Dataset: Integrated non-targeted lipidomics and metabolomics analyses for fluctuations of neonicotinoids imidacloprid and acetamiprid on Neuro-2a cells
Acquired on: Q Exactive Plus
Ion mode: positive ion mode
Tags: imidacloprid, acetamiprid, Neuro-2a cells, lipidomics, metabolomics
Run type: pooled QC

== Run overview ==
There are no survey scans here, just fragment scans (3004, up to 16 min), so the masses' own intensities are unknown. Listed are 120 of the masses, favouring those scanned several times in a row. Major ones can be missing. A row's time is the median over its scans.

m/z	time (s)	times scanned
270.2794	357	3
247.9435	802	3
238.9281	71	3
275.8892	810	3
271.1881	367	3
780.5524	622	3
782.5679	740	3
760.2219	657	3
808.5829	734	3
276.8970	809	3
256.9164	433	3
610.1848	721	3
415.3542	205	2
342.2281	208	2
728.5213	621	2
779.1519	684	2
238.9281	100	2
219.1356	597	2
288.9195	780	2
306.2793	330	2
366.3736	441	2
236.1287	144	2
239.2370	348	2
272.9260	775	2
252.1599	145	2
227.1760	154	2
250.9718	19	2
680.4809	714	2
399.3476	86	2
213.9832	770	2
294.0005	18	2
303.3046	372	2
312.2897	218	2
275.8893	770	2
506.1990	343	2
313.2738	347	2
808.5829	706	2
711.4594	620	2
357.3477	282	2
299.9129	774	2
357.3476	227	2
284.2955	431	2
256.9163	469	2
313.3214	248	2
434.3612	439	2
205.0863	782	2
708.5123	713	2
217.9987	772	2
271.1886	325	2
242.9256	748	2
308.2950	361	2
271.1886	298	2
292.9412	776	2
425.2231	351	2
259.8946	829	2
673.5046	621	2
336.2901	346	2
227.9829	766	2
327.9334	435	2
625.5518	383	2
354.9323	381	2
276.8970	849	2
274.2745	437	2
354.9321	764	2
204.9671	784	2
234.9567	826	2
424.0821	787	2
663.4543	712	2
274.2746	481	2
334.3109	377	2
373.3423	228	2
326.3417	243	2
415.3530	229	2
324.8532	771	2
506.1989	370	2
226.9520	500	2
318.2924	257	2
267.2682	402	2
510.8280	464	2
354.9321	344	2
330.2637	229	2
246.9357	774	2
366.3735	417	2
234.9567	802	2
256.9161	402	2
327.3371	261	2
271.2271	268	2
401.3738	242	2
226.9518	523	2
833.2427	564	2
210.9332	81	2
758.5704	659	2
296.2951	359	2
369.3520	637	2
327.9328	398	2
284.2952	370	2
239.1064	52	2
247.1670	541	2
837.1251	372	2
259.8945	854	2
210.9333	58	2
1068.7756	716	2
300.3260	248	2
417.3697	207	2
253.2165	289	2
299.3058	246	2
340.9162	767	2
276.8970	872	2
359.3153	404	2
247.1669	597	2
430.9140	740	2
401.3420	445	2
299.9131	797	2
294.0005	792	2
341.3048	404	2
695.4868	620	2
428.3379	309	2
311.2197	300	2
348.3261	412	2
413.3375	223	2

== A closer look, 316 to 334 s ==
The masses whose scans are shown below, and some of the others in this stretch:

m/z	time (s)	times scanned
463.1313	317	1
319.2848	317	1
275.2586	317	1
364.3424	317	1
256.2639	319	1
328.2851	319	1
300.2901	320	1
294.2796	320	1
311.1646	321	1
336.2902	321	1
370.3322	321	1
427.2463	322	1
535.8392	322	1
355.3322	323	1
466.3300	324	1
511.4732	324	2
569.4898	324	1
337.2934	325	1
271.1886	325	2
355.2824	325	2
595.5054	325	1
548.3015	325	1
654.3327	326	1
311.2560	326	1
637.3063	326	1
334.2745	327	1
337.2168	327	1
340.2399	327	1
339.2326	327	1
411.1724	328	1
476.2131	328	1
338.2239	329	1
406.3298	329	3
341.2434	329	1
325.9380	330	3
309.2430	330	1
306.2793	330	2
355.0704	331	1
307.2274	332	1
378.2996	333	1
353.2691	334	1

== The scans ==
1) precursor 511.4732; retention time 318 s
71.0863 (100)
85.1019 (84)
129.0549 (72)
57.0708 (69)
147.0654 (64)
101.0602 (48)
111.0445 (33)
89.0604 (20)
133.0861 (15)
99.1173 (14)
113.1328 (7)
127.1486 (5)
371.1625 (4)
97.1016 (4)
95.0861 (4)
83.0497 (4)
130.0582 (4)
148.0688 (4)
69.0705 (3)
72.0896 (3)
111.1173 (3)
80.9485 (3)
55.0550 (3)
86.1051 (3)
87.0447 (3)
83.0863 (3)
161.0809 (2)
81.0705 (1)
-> Composition C32H63O4+; not identified further. (p = 0.98).
Fragment ions:
  57.0708 C4H9+
  71.0863 C5H11+
  85.1019 C6H13+
  97.1016 C7H13+
  99.1173 C7H15+
  101.0602 C5H9O2+
  111.0445 C6H7O2+
  113.1328 C8H17+
  127.1486 C9H19+
  129.0549 C6H9O3+
  147.0654 C6H11O4+

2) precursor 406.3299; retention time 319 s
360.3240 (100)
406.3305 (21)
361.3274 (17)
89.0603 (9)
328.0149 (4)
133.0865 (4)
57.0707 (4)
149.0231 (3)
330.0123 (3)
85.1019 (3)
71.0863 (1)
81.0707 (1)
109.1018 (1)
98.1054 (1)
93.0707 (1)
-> Composition C23H45NNaO3+; not identified further. This ion alone may not settle the call. (p = 0.96).
Fragment ions:
  360.3240 C22H43NNaO+ loss of CH2O2
  406.3305 precursor

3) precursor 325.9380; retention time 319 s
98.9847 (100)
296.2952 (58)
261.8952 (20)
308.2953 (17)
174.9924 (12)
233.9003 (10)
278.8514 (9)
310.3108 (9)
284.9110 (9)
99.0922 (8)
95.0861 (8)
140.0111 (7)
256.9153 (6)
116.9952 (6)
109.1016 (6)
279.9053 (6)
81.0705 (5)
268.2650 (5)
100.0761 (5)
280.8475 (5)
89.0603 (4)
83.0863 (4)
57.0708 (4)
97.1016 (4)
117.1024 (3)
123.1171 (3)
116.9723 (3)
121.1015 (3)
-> Likely inorganic or metal-containing ion. (p = 0.80)

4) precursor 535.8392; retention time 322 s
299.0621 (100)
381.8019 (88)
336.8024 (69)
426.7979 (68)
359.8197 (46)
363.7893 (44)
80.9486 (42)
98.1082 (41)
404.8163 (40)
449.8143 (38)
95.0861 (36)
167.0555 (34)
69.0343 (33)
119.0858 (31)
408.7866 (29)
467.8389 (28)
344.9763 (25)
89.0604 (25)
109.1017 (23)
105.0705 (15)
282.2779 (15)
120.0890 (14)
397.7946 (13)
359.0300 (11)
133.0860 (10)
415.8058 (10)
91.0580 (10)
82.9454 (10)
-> Likely inorganic or metal-containing ion. (p = 0.80)

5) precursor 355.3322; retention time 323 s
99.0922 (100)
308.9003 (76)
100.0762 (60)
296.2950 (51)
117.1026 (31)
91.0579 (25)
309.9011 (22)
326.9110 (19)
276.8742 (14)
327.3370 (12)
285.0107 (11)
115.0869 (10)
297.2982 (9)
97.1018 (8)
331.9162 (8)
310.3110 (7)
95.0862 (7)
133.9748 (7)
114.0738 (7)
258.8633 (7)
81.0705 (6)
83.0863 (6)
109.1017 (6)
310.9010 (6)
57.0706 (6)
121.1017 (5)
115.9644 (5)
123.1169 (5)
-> [M+H]+ of C21H42N2O2; a weak lead is N-[5-(ethylamino)-5-oxopentyl]tetradecanamide, CCCCCCCCCCCCCC(=O)NCCCCC(=O)NCC or something close to it. (p = 0.51).
Fragment ions:
  57.0706 C4H9+
  81.0705 C6H9+
  83.0863 C6H11+
  95.0862 C7H11+
  97.1018 C7H13+
  99.0922 C5H11N2+
  100.0762 C5H10NO+
  109.1017 C8H13+
  115.0869 C5H11N2O+
  117.1026 C5H13N2O+
  121.1017 C9H13+
  123.1169 C9H15+
  296.2950 C19H38NO+ loss of C2H5NO
  310.3110 C20H40NO+ loss of CH3NO
  327.3370 C20H43N2O+ loss of CO

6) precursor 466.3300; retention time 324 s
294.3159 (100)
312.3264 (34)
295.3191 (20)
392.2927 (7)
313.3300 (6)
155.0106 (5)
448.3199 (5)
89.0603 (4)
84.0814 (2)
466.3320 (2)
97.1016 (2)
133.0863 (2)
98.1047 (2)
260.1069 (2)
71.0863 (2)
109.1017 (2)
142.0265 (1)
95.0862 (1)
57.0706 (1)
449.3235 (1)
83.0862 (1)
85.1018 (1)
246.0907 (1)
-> Ion C23H49NO6P+, likely [M+H]+ of C23H48NO6P; structure open. (p = 0.97). Likely class: Glycerophospholipids.
Chance of each structure for C23H48NO6P [M+H]+:
  CCCCCCCCC=CCCCCCCCCNCCOP(=O)(O)OCC(O)CO (in silico) (0.09)
  something else (0.91)
Fragment ions:
  155.0106 C3H8O5P+
  294.3159 C20H40N+
  312.3264 C20H42NO+
  392.2927 C20H43NO4P+ loss of C3H6O2
  448.3199 C23H47NO5P+ loss of H2O
  466.3320 precursor

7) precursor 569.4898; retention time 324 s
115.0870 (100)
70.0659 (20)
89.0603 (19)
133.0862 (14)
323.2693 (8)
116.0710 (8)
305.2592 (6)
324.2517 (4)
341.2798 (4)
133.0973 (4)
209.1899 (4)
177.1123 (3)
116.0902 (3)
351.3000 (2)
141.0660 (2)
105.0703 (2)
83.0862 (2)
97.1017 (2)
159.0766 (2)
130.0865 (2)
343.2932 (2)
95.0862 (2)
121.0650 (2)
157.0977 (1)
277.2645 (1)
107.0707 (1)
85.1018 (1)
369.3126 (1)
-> Ion C33H65N2O5+, likely [M+H]+ of C33H64N2O5; structure open. (p = 0.96).
Chance of each structure for C33H64N2O5 [M+H]+:
  CCCCCCCCCCCCCC(=O)OC(CCCCCC)CCCCCCC(=O)NC(CCCN)C(=O)O (0.19)
  CCCCCCCCCCCCCC(=O)OC(CCCCCCCCCCC)CC(=O)NC(CCCN)C(=O)O (in silico) (0.05)
  something else (0.76)
Fragment ions:
  70.0659 C4H8N+
  115.0870 C5H11N2O+
  116.0710 C5H10NO2+
  133.0973 C5H13N2O2+
  305.2592 C19H33N2O+
  323.2693 C19H35N2O2+
  341.2798 C19H37N2O3+

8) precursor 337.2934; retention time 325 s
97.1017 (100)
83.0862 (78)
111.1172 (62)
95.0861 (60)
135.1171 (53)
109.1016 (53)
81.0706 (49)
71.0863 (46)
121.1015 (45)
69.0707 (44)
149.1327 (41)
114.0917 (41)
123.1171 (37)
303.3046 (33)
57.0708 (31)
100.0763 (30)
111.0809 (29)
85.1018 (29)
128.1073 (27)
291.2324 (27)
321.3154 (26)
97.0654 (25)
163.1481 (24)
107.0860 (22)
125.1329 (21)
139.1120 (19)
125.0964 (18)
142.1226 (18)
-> Fragments with one fitting formula: 163.1481 C12H19+, 149.1327 C11H17+, 135.1171 C10H15+, 128.1073 C7H14NO+, 125.1329 C9H17+, 123.1171 C9H15+, 121.1015 C9H13+, 114.0917 C6H12NO+, 111.1172 C8H15+, 111.0809 C7H11O+, 109.1016 C8H13+, 107.0860 C8H11+, 100.0763 C5H10NO+, 97.1017 C7H13+, 97.0654 C6H9O+, 95.0861 C7H11+, 85.1018 C6H13+, 83.0862 C6H11+, 81.0706 C6H9+, 71.0863 C5H11+, 69.0707 C5H9+, 57.0708 C4H9+. Formula: undetermined. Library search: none.

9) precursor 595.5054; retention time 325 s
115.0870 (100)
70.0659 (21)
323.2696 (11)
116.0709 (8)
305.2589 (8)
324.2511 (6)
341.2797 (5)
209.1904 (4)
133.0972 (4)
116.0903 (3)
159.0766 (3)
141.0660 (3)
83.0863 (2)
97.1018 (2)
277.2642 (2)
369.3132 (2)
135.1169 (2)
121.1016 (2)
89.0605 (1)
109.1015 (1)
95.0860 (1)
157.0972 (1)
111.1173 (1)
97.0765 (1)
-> Ion C35H67N2O5+, likely [M+H]+ of C35H66N2O5; structure open. (p = 0.97).
Chance of each structure for C35H66N2O5 [M+H]+:
  CCCCCCC=CCCCCCCCC(=O)OC(CCCCCC)CCCCCCC(=O)NC(CCCN)C(=O)O (0.45)
  CCCCC=CCCCCCCCC(=O)OC(CCCCCCCC)CCCCCCC(=O)NC(CCCN)C(=O)O (0.07)
  something else (0.48)
Fragment ions:
  70.0659 C4H8N+
  115.0870 C5H11N2O+
  116.0709 C5H10NO2+
  209.1904 C14H25O+
  305.2589 C19H33N2O+
  323.2696 C19H35N2O2+
  341.2797 C19H37N2O3+

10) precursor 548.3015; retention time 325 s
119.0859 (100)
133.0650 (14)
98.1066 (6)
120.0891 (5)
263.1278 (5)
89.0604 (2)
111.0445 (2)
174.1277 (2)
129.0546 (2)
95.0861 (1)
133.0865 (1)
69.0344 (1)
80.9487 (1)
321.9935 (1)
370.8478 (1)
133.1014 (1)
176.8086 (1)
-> Tentative formulas, best first: C33H42NO6+, score 0.69. If C33H42NO6+: peaks explained: 263.1278 C15H19O4+, 133.0650 C9H9O+, 119.0859 C9H11+. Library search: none.

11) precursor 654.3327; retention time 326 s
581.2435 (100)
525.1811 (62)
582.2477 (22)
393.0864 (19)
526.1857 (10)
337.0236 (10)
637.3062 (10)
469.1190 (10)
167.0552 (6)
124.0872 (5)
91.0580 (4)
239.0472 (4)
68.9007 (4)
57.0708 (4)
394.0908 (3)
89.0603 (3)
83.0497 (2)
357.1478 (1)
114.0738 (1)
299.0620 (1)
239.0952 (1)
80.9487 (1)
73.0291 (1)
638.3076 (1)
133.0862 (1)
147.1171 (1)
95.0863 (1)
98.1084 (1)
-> Tentative composition C33H54NO8P2+. This spectrum alone may not be enough to confirm it. (p = 0.64).
Chance of each structure for C33H50O8P2 [M+NH4]+:
  CC(C)(C)c1ccc(OP2(=O)OCC3(CO2)COP(=O)(Oc2ccc(C(C)(C)C)cc2C(C)(C)C)OC3)c(C(C)(C)C)c1 (0.30)
  something else (0.70)
Fragment ions:
  239.0472 C11H12O4P+
  337.0236 C11H15O8P2+
  393.0864 C15H23O8P2+
  469.1190 C21H27O8P2+
  525.1811 C25H35O8P2+
  581.2435 C29H43O8P2+ loss of C4H11N
  637.3062 C33H51O8P2+ loss of NH3

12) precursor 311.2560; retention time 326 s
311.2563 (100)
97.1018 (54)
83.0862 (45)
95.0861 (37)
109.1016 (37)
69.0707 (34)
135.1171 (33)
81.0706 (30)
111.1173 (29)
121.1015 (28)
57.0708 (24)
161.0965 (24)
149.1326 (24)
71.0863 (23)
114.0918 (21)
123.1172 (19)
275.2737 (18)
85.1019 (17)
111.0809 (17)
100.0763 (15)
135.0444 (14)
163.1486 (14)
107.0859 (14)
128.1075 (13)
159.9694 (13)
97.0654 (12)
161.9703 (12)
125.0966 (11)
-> Fragments with one fitting formula: 111.1173 C8H15+, 111.0809 C7H11O+, 109.1016 C8H13+, 107.0859 C8H11+, 100.0763 C5H10NO+, 97.1018 C7H13+, 97.0654 C6H9O+, 95.0861 C7H11+, 85.1019 C6H13+, 83.0862 C6H11+, 81.0706 C6H9+, 71.0863 C5H11+, 69.0707 C5H9+, 57.0708 C4H9+. Formula: undetermined. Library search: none.

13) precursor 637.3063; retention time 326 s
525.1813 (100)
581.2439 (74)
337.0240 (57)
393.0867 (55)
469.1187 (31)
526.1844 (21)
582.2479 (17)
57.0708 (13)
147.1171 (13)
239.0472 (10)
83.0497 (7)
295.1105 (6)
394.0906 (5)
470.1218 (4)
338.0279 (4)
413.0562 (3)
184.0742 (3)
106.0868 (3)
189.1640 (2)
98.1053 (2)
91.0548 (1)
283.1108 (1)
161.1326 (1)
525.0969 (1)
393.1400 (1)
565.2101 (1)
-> Tentative composition C33H51O8P2+. (p = 0.58).
Chance of each structure for C33H50O8P2 [M+H]+:
  CC(C)(C)c1ccc(OP2(=O)OCC3(CO2)COP(=O)(Oc2ccc(C(C)(C)C)cc2C(C)(C)C)OC3)c(C(C)(C)C)c1 (0.47)
  something else (0.53)
Fragment ions:
  57.0708 C4H9+
  83.0497 C5H7O+
  147.1171 C11H15+
  239.0472 C11H12O4P+
  295.1105 C15H20O4P+
  337.0240 C11H15O8P2+
  393.0867 C15H23O8P2+
  469.1187 C21H27O8P2+
  525.1813 C25H35O8P2+
  581.2439 C29H43O8P2+ loss of C4H8

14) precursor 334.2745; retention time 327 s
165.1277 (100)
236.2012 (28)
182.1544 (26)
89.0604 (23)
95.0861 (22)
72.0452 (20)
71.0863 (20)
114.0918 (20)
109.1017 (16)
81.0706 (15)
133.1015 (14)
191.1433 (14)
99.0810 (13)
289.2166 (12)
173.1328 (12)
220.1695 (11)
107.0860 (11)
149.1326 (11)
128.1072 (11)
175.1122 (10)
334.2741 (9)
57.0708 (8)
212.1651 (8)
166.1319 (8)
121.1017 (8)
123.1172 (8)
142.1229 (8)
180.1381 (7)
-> Tentative composition C21H36NO2+. This scan alone may not settle the call. (p = 0.81).
Fragment ions:
  57.0708 C4H9+
  71.0863 C5H11+
  72.0452 C3H6NO+
  81.0706 C6H9+
  95.0861 C7H11+
  99.0810 C6H11O+
  107.0860 C8H11+
  109.1017 C8H13+
  114.0918 C6H12NO+
  121.1017 C9H13+
  123.1172 C9H15+
  128.1072 C7H14NO+
  133.1015 C10H13+
  142.1229 C8H16NO+
  149.1326 C11H17+
  165.1277 C11H17O+
  173.1328 C13H17+
  175.1122 C12H15O+
  180.1381 C11H18NO+
  182.1544 C11H20NO+
  191.1433 C13H19O+
  212.1651 C12H22NO2+
  220.1695 C14H22NO+
  236.2012 C15H26NO+ loss of C6H10O
  289.2166 C19H29O2+ loss of C2H7N
  334.2741 precursor

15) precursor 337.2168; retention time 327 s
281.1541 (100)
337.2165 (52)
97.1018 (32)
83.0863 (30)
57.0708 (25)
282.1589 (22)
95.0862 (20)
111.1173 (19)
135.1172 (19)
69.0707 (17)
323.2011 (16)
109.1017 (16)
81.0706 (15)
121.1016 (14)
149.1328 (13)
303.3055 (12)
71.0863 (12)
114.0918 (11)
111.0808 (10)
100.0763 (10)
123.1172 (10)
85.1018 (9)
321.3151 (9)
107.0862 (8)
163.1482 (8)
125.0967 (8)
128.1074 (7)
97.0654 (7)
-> Neutral losses: C4H8 to 281.1541. Fragments with one fitting formula: 163.1482 C12H19+, 149.1328 C11H17+, 135.1172 C10H15+, 128.1074 C7H14NO+, 125.0967 C8H13O+, 123.1172 C9H15+, 121.1016 C9H13+, 114.0918 C6H12NO+, 111.1173 C8H15+, 111.0808 C7H11O+, 109.1017 C8H13+, 107.0862 C8H11+, 100.0763 C5H10NO+, 97.1018 C7H13+, 97.0654 C6H9O+, 95.0862 C7H11+, 85.1018 C6H13+, 83.0863 C6H11+, 81.0706 C6H9+, 71.0863 C5H11+, 69.0707 C5H9+, 57.0708 C4H9+. Formula: undetermined. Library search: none.

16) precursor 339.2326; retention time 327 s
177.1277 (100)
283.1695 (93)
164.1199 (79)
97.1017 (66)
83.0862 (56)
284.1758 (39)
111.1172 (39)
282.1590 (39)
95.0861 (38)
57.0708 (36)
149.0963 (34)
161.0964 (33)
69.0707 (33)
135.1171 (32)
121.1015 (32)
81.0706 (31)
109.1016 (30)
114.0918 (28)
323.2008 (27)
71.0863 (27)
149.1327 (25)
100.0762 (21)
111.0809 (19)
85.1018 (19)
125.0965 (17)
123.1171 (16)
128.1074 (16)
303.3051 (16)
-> Fragments with one fitting formula: 149.1327 C11H17+, 135.1171 C10H15+, 128.1074 C7H14NO+, 125.0965 C8H13O+, 123.1171 C9H15+, 121.1015 C9H13+, 114.0918 C6H12NO+, 111.1172 C8H15+, 111.0809 C7H11O+, 109.1016 C8H13+, 100.0762 C5H10NO+, 97.1017 C7H13+, 95.0861 C7H11+, 85.1018 C6H13+, 83.0862 C6H11+, 81.0706 C6H9+, 71.0863 C5H11+, 69.0707 C5H9+, 57.0708 C4H9+. Formula: undetermined. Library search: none.

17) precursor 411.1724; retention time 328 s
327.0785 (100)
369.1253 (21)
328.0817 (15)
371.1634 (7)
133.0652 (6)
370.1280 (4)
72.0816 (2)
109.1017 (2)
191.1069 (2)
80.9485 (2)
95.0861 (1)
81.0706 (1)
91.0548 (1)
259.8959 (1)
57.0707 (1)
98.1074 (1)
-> Ion C24H28O4P+, likely [M+H]+ of C24H27O4P; structure open. (p = 0.99).
Chance of each structure for C24H27O4P [M+H]+:
  Bis(2-isopropylphenyl) phenyl phosphate, CC(C)c1ccccc1OP(=O)(Oc1ccccc1)Oc1ccccc1C(C)C (0.18)
  something else (0.82)
Fragment ions:
  133.0652 C9H9O+
  327.0785 C18H16O4P+ loss of C6H12
  369.1253 C21H22O4P+ loss of C3H6

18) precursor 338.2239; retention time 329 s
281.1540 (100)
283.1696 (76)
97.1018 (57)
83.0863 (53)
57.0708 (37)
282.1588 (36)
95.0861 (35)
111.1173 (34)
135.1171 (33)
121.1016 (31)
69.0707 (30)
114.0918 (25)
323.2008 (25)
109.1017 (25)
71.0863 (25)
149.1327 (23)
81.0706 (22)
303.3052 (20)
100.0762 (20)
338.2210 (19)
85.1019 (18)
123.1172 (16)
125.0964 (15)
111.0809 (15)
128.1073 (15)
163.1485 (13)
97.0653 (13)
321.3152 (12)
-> Fragments with one fitting formula: 163.1485 C12H19+, 149.1327 C11H17+, 135.1171 C10H15+, 125.0964 C8H13O+, 123.1172 C9H15+, 121.1016 C9H13+, 114.0918 C6H12NO+, 111.1173 C8H15+, 111.0809 C7H11O+, 109.1017 C8H13+, 100.0762 C5H10NO+, 97.1018 C7H13+, 97.0653 C6H9O+, 95.0861 C7H11+, 85.1019 C6H13+, 83.0863 C6H11+, 81.0706 C6H9+, 71.0863 C5H11+, 69.0707 C5H9+, 57.0708 C4H9+. Tentative formulas, best first: C19H33NO2P+, score 0.38; C21H28N3O+, score 0.19. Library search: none.

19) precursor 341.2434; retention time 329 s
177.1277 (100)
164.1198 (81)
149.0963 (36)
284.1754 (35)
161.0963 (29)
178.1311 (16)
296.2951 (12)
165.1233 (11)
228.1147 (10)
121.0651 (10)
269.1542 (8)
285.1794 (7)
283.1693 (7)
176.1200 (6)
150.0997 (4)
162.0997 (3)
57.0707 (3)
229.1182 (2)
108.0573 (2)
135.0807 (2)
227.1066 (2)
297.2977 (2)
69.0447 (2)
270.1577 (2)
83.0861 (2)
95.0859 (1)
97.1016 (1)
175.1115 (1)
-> Fragments with one fitting formula: 121.0651 C8H9O+. Tentative formulas, best first: C18H33N2O4+, score 0.44. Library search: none.

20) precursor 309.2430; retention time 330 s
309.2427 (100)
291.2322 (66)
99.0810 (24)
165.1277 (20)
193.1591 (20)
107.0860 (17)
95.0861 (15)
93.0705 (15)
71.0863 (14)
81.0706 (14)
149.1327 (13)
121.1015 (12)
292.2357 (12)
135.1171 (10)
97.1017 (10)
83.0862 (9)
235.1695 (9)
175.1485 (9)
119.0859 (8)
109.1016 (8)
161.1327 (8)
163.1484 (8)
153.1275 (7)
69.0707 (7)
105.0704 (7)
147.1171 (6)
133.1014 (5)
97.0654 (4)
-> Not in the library, but it fragments like FA 18:3;O offset by +14.0157 = +CH2. Ion C19H33O3+, neutral C19H32O3. Reads as one more CH2 (methylated form or homolog). The scaffold is a hypothesis.
Fragment ions:
  69.0707 C5H9+
  71.0863 C5H11+
  81.0706 C6H9+
  83.0862 C6H11+
  93.0705 C7H9+
  95.0861 C7H11+
  97.0654 C6H9O+
  97.1017 C7H13+
  99.0810 C6H11O+
  105.0704 C8H9+
  107.0860 C8H11+
  109.1016 C8H13+
  119.0859 C9H11+
  121.1015 C9H13+
  133.1014 C10H13+
  135.1171 C10H15+
  147.1171 C11H15+
  149.1327 C11H17+
  153.1275 C10H17O+
  161.1327 C12H17+
  163.1484 C12H19+
  165.1277 C11H17O+
  175.1485 C13H19+
  193.1591 C13H21O+
  291.2322 C19H31O2+ loss of H2O
  309.2427 precursor

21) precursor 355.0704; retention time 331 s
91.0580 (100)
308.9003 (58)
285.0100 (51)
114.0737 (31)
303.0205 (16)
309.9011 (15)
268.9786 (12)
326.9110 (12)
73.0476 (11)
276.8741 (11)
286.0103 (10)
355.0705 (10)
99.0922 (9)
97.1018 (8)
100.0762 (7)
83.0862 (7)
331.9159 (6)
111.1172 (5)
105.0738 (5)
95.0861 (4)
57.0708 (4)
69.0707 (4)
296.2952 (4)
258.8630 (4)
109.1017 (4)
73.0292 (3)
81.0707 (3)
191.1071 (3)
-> Fragments with one fitting formula: 111.1172 C8H15+, 100.0762 C5H10NO+, 99.0922 C5H11N2+, 97.1018 C7H13+, 83.0862 C6H11+. Formula: undetermined. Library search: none.

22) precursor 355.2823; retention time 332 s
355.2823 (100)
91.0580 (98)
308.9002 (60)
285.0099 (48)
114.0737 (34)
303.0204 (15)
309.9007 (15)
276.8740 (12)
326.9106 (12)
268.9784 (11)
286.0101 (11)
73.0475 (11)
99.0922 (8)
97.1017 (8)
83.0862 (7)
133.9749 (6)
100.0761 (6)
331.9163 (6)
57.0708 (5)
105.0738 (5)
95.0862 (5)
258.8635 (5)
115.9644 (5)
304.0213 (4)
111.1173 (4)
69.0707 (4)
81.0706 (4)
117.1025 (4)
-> Fragments with one fitting formula: 100.0761 C5H10NO+, 99.0922 C5H11N2+, 97.1017 C7H13+, 83.0862 C6H11+, 57.0708 C4H9+. Formula: undetermined. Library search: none.

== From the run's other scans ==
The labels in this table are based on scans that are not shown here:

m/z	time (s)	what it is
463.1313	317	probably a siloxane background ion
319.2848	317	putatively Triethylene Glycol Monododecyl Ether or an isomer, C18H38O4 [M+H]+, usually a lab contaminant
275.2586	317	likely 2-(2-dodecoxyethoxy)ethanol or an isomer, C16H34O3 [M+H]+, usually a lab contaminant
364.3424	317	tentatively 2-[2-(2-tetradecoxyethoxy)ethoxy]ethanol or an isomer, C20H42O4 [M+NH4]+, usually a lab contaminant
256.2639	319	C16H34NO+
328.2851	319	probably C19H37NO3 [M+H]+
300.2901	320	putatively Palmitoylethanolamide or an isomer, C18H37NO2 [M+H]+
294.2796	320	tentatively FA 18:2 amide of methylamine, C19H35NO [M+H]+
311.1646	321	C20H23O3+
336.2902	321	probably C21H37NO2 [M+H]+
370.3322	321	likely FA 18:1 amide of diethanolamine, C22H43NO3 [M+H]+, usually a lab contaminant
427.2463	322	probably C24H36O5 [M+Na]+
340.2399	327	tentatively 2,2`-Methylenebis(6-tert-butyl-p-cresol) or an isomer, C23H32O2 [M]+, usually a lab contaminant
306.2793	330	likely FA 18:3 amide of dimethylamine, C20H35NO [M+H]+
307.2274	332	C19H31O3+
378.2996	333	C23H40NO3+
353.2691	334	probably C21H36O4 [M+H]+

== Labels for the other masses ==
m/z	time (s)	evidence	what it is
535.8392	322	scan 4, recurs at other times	probably an inorganic or metal-containing ion (perhaps background, or a peak's tail)
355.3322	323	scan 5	tentatively N-[5-(ethylamino)-5-oxopentyl]tetradecanamide or an isomer, C21H42N2O2 [M+H]+
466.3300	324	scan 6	probably C23H48NO6P [M+H]+
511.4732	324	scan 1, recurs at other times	C32H63O4+ (perhaps background, or a peak's tail)
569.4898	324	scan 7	probably C33H64N2O5 [M+H]+
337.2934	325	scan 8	no label
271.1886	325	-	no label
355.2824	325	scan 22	no label
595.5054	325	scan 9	probably C35H66N2O5 [M+H]+
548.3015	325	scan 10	no label
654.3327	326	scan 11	tentatively C33H54NO8P2+
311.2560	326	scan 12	no label
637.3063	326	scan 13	tentatively C33H51O8P2+
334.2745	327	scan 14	tentatively C21H36NO2+
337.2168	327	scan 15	no label
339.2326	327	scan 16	no label
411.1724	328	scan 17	probably C24H27O4P [M+H]+
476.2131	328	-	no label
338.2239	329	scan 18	no label
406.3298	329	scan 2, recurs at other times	probably C23H45NNaO3+ (perhaps background, or a peak's tail)
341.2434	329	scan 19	no label
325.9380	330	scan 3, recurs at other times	probably an inorganic or metal-containing ion (perhaps background, or a peak's tail)
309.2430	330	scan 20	C19H33O3+
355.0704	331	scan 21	no label